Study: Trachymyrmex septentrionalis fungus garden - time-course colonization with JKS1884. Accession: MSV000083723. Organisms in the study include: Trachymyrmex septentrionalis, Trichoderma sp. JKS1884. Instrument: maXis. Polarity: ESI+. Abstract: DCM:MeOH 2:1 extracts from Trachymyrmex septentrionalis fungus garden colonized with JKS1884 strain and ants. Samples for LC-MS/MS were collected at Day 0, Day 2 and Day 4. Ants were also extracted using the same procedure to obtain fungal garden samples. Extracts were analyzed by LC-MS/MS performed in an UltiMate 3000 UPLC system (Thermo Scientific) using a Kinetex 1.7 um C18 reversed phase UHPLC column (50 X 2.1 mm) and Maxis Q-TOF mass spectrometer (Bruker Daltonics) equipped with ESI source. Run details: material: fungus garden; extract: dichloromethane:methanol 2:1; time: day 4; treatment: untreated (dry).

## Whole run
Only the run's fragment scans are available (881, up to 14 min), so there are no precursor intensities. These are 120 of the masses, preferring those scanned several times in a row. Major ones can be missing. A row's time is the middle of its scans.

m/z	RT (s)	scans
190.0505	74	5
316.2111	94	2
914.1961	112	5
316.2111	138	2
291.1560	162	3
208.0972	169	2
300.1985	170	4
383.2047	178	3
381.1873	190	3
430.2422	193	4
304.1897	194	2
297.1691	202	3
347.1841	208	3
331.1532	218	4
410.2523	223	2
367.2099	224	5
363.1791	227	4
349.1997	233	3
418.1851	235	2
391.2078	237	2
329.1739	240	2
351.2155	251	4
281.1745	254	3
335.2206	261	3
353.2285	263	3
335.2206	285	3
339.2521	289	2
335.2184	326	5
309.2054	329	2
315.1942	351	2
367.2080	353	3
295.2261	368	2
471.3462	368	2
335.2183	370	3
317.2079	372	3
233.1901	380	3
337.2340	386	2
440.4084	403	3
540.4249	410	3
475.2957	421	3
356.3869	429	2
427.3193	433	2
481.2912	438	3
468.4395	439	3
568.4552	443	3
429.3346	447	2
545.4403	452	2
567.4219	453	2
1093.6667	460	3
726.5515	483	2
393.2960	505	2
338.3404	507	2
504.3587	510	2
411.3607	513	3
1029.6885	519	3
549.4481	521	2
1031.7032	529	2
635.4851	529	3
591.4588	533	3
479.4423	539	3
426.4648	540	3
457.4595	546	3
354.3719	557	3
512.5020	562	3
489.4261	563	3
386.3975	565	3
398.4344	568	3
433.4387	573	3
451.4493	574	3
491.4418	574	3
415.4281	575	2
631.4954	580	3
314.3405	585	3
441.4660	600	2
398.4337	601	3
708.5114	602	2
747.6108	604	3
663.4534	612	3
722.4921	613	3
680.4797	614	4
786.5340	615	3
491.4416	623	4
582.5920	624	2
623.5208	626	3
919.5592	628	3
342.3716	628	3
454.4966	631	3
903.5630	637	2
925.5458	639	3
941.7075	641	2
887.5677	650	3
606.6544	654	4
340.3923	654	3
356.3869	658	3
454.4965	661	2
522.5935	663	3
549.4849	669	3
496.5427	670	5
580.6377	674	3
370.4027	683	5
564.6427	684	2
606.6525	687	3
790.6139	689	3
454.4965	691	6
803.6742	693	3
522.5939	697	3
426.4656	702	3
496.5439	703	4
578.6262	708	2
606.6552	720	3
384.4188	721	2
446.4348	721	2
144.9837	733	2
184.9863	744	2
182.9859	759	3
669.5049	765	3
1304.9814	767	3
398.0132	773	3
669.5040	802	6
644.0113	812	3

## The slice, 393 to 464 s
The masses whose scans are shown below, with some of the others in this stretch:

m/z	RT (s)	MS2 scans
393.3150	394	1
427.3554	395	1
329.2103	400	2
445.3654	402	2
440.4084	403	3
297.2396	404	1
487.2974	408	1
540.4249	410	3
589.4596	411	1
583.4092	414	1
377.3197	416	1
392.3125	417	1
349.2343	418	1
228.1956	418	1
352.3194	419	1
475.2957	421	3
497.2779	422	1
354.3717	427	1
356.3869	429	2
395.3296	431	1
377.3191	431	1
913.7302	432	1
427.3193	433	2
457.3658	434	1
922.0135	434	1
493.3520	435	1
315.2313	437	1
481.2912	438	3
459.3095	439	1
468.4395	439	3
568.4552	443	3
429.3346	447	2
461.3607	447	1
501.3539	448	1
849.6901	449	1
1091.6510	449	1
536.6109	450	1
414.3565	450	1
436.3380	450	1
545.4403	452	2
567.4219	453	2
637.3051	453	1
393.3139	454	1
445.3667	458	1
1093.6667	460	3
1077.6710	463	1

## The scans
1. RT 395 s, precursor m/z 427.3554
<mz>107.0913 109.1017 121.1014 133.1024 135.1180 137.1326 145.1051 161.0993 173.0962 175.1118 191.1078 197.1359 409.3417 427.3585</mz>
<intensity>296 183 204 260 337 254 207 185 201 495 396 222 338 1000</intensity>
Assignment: Composition C29H47O2+; not identified further.

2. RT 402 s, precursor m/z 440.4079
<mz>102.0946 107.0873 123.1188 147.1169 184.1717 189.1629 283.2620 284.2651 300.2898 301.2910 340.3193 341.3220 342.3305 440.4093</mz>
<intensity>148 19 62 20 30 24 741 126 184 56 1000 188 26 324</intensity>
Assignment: Ion formula probably C27H54NO3+. This scan alone may not settle the call.

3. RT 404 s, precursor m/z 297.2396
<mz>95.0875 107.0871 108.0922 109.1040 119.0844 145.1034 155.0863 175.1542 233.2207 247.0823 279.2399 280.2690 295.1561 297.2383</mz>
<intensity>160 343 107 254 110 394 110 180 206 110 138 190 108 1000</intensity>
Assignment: Ion formula probably C18H33O3+. This scan alone may not settle the call.

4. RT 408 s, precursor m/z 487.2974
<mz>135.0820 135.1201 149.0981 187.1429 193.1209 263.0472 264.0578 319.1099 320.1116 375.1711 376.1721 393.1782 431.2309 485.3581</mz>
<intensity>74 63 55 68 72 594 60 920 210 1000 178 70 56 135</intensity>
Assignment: Ion formula probably C29H44O4P+.

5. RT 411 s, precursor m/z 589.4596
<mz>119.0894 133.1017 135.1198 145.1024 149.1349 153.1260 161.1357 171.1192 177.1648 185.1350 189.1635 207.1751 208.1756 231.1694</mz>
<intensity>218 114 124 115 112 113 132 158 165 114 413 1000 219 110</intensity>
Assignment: Small ions: 145.1024 C11H13+, 133.1017 C10H13+. No formula scored well. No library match.

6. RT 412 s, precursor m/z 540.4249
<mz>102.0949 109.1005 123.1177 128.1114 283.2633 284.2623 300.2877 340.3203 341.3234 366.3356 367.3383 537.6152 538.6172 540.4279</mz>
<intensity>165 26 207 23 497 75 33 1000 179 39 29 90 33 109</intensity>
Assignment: Ion formula probably C31H58NO6+. This scan alone may not settle the call.

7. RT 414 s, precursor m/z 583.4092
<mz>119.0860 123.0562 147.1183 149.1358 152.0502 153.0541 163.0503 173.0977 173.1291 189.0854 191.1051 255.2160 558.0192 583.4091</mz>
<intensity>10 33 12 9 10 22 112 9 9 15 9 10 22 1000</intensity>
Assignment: Small ions: 147.1183 C11H15+, 119.0860 C9H11+. No formula scored well. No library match.

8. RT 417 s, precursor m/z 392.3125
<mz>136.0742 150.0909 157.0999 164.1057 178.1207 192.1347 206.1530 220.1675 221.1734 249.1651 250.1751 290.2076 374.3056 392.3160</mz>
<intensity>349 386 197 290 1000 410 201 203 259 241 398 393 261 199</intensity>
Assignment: Neutral losses: H2O to 374.3056. No formula scored well. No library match.

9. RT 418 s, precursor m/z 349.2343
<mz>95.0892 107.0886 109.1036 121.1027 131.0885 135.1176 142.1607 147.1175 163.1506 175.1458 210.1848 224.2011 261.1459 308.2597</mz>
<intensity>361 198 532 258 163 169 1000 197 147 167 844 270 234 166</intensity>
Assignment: Ion formula probably C19H34NaO4+. This scan alone may not settle the call. Some main peaks are unassigned, so the spectrum may be mixed.

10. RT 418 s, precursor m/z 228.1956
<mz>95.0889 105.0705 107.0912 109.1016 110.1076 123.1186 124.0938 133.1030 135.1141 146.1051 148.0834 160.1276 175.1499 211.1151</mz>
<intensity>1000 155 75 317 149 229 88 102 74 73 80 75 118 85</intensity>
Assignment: Composition C13H26NO2+; not identified further. Some main peaks are unassigned, so the spectrum may be mixed.

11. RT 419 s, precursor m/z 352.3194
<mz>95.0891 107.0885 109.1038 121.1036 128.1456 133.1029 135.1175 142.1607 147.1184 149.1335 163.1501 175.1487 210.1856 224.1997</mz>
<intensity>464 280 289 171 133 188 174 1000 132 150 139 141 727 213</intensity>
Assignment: Composition C22H42NO2+; not identified further. This scan alone may not settle the call. Estimated probability 0.94.
Peak formulas, by exact mass: 133.1029 C10H13+ | 135.1175 C10H15+ | 142.1607 C9H20N+ | 147.1184 C11H15+ | 149.1335 C11H17+ | 163.1501 C12H19+ | 175.1487 C13H19+ | 210.1856 C13H24NO+

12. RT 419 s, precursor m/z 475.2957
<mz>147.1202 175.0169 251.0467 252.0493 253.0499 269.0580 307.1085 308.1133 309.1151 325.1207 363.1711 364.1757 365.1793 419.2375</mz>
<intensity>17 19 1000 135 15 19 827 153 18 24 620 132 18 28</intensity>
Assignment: Ion formula probably C28H44O4P+. This scan alone may not settle the call.

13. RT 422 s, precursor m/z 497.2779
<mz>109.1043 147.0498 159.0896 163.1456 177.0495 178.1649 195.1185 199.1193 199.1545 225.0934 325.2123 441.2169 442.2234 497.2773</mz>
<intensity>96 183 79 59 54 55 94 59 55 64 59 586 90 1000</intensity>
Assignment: Neutral losses: C4H8 to 441.2169. No formula scored well. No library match.

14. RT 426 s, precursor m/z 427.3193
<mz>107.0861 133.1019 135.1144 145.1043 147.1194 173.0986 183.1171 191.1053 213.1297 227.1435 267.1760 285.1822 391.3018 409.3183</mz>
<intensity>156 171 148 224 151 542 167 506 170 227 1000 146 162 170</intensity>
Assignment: Composition C28H43O3+; not identified further.

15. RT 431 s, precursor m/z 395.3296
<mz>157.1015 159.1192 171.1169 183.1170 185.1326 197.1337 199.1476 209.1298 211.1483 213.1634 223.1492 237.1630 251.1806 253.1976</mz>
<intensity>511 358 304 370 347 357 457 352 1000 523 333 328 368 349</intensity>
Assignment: Composition C28H43O+; not identified further.

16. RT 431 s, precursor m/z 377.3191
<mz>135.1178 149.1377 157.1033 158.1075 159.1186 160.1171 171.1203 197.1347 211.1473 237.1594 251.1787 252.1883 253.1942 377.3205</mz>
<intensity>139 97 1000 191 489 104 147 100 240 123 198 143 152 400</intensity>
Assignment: Small ions: 159.1186 C12H15+, 135.1178 C10H15+. No formula scored well. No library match.

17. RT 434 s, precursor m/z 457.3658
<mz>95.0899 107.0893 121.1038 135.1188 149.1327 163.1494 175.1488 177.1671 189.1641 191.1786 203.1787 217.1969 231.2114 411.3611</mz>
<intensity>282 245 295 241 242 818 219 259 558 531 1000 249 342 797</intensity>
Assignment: Composition C30H49O3+; not identified further. This scan alone may not settle the call.

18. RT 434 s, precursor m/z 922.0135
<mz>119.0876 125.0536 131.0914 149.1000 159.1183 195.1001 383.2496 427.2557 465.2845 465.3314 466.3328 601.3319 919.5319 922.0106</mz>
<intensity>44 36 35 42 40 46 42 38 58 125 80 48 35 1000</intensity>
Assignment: Small ions: 159.1183 C12H15+. No formula scored well. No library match.

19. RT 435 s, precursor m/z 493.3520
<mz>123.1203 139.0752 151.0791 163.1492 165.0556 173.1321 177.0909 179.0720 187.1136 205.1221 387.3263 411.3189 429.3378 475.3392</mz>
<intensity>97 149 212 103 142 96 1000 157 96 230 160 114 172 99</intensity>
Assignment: Ion formula probably C29H49O6+. Estimated probability 0.81.
Peak formulas, by exact mass: 139.0752 C8H11O2+ | 163.1492 C12H19+ | 165.0556 C9H9O3+ | 177.0909 C11H13O2+ | 179.0720 C10H11O3+ | 187.1136 C13H15O+ | 205.1221 C13H17O2+ | 387.3263 C26H43O2+ | 429.3378 C28H45O3+ (loss of CH2O2 + H2O)

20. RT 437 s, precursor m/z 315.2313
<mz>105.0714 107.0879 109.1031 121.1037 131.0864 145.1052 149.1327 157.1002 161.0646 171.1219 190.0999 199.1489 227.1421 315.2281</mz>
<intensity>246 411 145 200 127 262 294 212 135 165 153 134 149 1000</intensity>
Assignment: Small ions: 149.1327 C11H17+, 131.0864 C10H11+, 105.0714 C8H9+. No formula scored well. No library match.

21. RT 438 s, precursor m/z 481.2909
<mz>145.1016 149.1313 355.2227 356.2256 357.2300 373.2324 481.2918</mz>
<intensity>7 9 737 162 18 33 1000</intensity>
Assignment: Ion formula probably C28H42NaO5+. This scan alone may not settle the call.

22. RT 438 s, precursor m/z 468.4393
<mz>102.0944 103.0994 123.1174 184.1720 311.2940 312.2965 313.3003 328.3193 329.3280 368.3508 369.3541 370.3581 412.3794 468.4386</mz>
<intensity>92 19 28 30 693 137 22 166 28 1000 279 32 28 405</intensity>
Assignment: Composition C29H58NO3+; not identified further. This scan alone may not settle the call.

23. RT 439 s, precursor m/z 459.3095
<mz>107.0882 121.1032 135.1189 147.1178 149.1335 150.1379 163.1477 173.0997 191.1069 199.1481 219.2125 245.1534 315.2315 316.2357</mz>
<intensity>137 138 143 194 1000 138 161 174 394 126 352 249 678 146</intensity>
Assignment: C28H43O5+; most likely C28H42O5 as [M+H]+. No structure assigned. Estimated probability 0.84.
Peak formulas, by exact mass: 147.1178 C11H15+ | 149.1335 C11H17+ | 191.1069 C12H15O2+ | 199.1481 C15H19+ | 219.2125 C16H27+ | 245.1534 C16H21O2+ | 315.2315 C21H31O2+
Ranked candidates for C28H42O5 [M+H]+: Chaxine B, CC(C)C(C)C=CC(C)C1CCC2C(=CC(=O)OC3(C)CCC(O)CC3=O)C(=O)CCC21C (19%) | none of these (81%)

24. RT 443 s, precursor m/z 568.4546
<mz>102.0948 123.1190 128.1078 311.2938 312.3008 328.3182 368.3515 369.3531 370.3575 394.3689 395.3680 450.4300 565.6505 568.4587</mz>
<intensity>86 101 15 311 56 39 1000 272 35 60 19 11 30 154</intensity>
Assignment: Ion formula probably C33H62NO6+. This scan alone may not settle the call.

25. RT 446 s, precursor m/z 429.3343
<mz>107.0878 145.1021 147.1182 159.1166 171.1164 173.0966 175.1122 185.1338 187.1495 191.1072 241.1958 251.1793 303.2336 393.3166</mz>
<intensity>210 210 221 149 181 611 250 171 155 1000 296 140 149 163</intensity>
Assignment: C28H45O3+; most likely C28H44O3 as [M+H]+. No structure assigned. Estimated probability 0.73.
Peak formulas, by exact mass: 145.1021 C11H13+ | 147.1182 C11H15+ | 159.1166 C12H15+ | 173.0966 C12H13O+ | 175.1122 C12H15O+ | 185.1338 C14H17+ | 187.1495 C14H19+ | 191.1072 C12H15O2+ | 241.1958 C18H25+ | 303.2336 C20H31O2+ | 393.3166 C28H41O+ (loss of 2 H2O)
Ranked candidates for C28H44O3 [M+H]+: Ergosterol peroxide, CC(C)C(C)C=CC(C)C1CCC2C1(C)CCC1C23C=CC2(CC(O)CCC12C)OO3 (24%) | 3beta,5alpha-dihydroxyergosta-7,22-dien-6-one, CC(C)C(C)C=CC(C)C1CCC2C3=CC(=O)C4(O)CC(O)CCC4(C)C3CCC21C (22%) | Ananstrep C, CC(C)C(C)C=CC(C)C1CCC2C3=C(CCC21C)C1(C)CCC(O)CC12OC2C3O (7%) | none of these (47%)

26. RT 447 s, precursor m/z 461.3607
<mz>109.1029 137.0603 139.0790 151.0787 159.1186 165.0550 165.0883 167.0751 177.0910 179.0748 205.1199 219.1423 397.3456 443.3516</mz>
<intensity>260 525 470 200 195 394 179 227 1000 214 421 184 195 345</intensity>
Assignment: Composition C29H49O4+; not identified further.

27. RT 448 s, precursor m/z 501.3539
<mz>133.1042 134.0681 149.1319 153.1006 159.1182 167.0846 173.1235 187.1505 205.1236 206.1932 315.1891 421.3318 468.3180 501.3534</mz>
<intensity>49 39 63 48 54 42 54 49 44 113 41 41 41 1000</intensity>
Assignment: Small ions: 159.1182 C12H15+. No formula scored well. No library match.

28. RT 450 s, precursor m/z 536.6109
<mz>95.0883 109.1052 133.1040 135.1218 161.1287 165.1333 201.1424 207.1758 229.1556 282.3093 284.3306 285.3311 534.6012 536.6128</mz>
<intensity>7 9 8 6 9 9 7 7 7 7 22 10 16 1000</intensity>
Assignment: Ion formula probably C37H78N+.

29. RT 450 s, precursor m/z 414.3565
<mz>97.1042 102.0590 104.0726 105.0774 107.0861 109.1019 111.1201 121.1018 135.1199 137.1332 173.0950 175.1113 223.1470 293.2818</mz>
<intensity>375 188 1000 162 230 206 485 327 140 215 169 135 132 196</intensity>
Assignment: Composition C24H48NO4+; not identified further. This scan alone may not settle the call. Some main peaks are unassigned, so the spectrum may be mixed.

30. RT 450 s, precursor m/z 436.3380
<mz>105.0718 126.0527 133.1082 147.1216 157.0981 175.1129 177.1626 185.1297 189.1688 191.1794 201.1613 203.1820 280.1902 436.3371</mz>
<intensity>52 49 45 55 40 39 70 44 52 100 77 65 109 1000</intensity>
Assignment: No formula scored well. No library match.

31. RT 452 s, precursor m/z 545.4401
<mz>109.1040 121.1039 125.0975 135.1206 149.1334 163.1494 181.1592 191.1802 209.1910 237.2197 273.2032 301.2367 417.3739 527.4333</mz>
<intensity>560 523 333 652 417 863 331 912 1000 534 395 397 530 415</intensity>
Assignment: C31H61O7+; most likely C31H60O7 as [M+H]+. No structure assigned.

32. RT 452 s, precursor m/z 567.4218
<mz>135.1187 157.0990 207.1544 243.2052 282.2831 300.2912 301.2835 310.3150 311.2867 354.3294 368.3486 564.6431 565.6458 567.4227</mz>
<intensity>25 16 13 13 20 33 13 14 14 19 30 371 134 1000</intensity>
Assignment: Appears at about the same time as scan 31, and the two masses fit one molecule, C31H60O7, as [M+H]+ there and [M+Na]+ here. So this ion is probably C31H60NaO7+.

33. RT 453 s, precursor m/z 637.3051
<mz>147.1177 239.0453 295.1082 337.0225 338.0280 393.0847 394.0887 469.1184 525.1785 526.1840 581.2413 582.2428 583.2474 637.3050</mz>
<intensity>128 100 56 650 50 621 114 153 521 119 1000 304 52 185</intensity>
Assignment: Ion formula probably C33H51O8P2+. This ion alone may not settle the call.

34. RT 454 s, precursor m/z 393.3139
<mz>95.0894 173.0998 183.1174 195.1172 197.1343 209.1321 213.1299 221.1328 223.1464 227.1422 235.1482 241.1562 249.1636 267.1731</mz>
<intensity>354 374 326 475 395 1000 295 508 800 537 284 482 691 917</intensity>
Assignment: Ion formula probably C28H41O+. This scan alone may not settle the call.

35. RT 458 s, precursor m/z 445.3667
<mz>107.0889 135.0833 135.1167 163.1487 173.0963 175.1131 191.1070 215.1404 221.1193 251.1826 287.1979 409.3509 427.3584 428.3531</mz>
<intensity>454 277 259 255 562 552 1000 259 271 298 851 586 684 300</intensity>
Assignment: Composition C29H49O3+; not identified further. Estimated probability 1.00. Likely class: Steroids and steroid derivatives.
Peak formulas, by exact mass: 135.1167 C10H15+ | 163.1487 C12H19+ | 173.0963 C12H13O+ | 175.1131 C12H15O+ | 191.1070 C12H15O2+ | 221.1193 C13H17O3+ | 409.3509 C29H45O+ (loss of 2 H2O) | 427.3584 C29H47O2+ (loss of H2O)

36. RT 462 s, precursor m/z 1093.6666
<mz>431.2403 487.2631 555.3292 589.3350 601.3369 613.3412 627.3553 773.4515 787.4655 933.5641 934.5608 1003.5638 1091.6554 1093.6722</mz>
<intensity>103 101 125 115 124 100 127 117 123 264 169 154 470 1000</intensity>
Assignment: Ion formula probably C61H99NaO13P+. This ion alone may not settle the call. Estimated probability 0.71.
Peak formulas, by exact mass: 933.5641 C53H83NaO10P+ | 1093.6722 C61H99NaO13P+ precursor

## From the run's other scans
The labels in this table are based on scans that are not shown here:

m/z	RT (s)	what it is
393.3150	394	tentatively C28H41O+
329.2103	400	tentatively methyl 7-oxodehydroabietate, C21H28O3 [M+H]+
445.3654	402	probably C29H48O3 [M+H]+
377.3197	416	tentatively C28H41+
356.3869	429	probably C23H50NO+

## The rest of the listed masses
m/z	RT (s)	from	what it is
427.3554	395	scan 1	probably C29H47O2+
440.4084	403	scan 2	tentatively C27H54NO3+
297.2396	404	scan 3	tentatively C18H33O3+
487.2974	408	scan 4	tentatively C29H44O4P+
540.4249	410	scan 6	tentatively C31H58NO6+
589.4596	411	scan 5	unlabelled
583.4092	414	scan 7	unlabelled
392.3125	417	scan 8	unlabelled
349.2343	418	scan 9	tentatively C19H34NaO4+ (the spectrum may be mixed)
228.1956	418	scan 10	probably C13H26NO2+ (the spectrum may be mixed)
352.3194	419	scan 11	probably C22H42NO2+
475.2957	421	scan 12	tentatively C28H44O4P+
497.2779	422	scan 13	unlabelled
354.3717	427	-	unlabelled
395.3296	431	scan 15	probably C28H43O+
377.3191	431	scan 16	unlabelled
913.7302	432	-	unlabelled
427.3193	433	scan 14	probably C28H43O3+
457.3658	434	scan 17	probably C30H49O3+
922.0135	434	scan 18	unlabelled
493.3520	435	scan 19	tentatively C29H49O6+
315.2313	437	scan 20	unlabelled
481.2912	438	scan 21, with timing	probably [M+Na]+ of the molecule that gives 459.3095 (C28H42O5)
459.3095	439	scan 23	probably C28H42O5 [M+H]+
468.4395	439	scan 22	probably C29H58NO3+
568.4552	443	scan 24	tentatively C33H62NO6+
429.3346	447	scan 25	probably C28H44O3 [M+H]+
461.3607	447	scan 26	probably C29H49O4+
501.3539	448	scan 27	unlabelled
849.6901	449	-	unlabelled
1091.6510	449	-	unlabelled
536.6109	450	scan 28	tentatively C37H78N+
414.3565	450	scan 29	probably C24H48NO4+ (the spectrum may be mixed)
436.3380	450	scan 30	unlabelled
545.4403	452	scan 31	probably C31H60O7 [M+H]+
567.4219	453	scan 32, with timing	probably [M+Na]+ of the molecule that gives 545.4403 (C31H60O7)
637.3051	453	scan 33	tentatively C33H51O8P2+
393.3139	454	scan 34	tentatively C28H41O+
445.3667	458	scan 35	C29H49O3+
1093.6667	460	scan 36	tentatively C61H99NaO13P+
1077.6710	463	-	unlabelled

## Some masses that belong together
- At 439 s, 2 masses probably come from one molecule, C28H42O5: 459.3095 [M+H]+ and 481.2912 [M+Na]+.
- At 452 s, 2 masses probably come from one molecule, C31H60O7: 545.4403 [M+H]+ and 567.4219 [M+Na]+.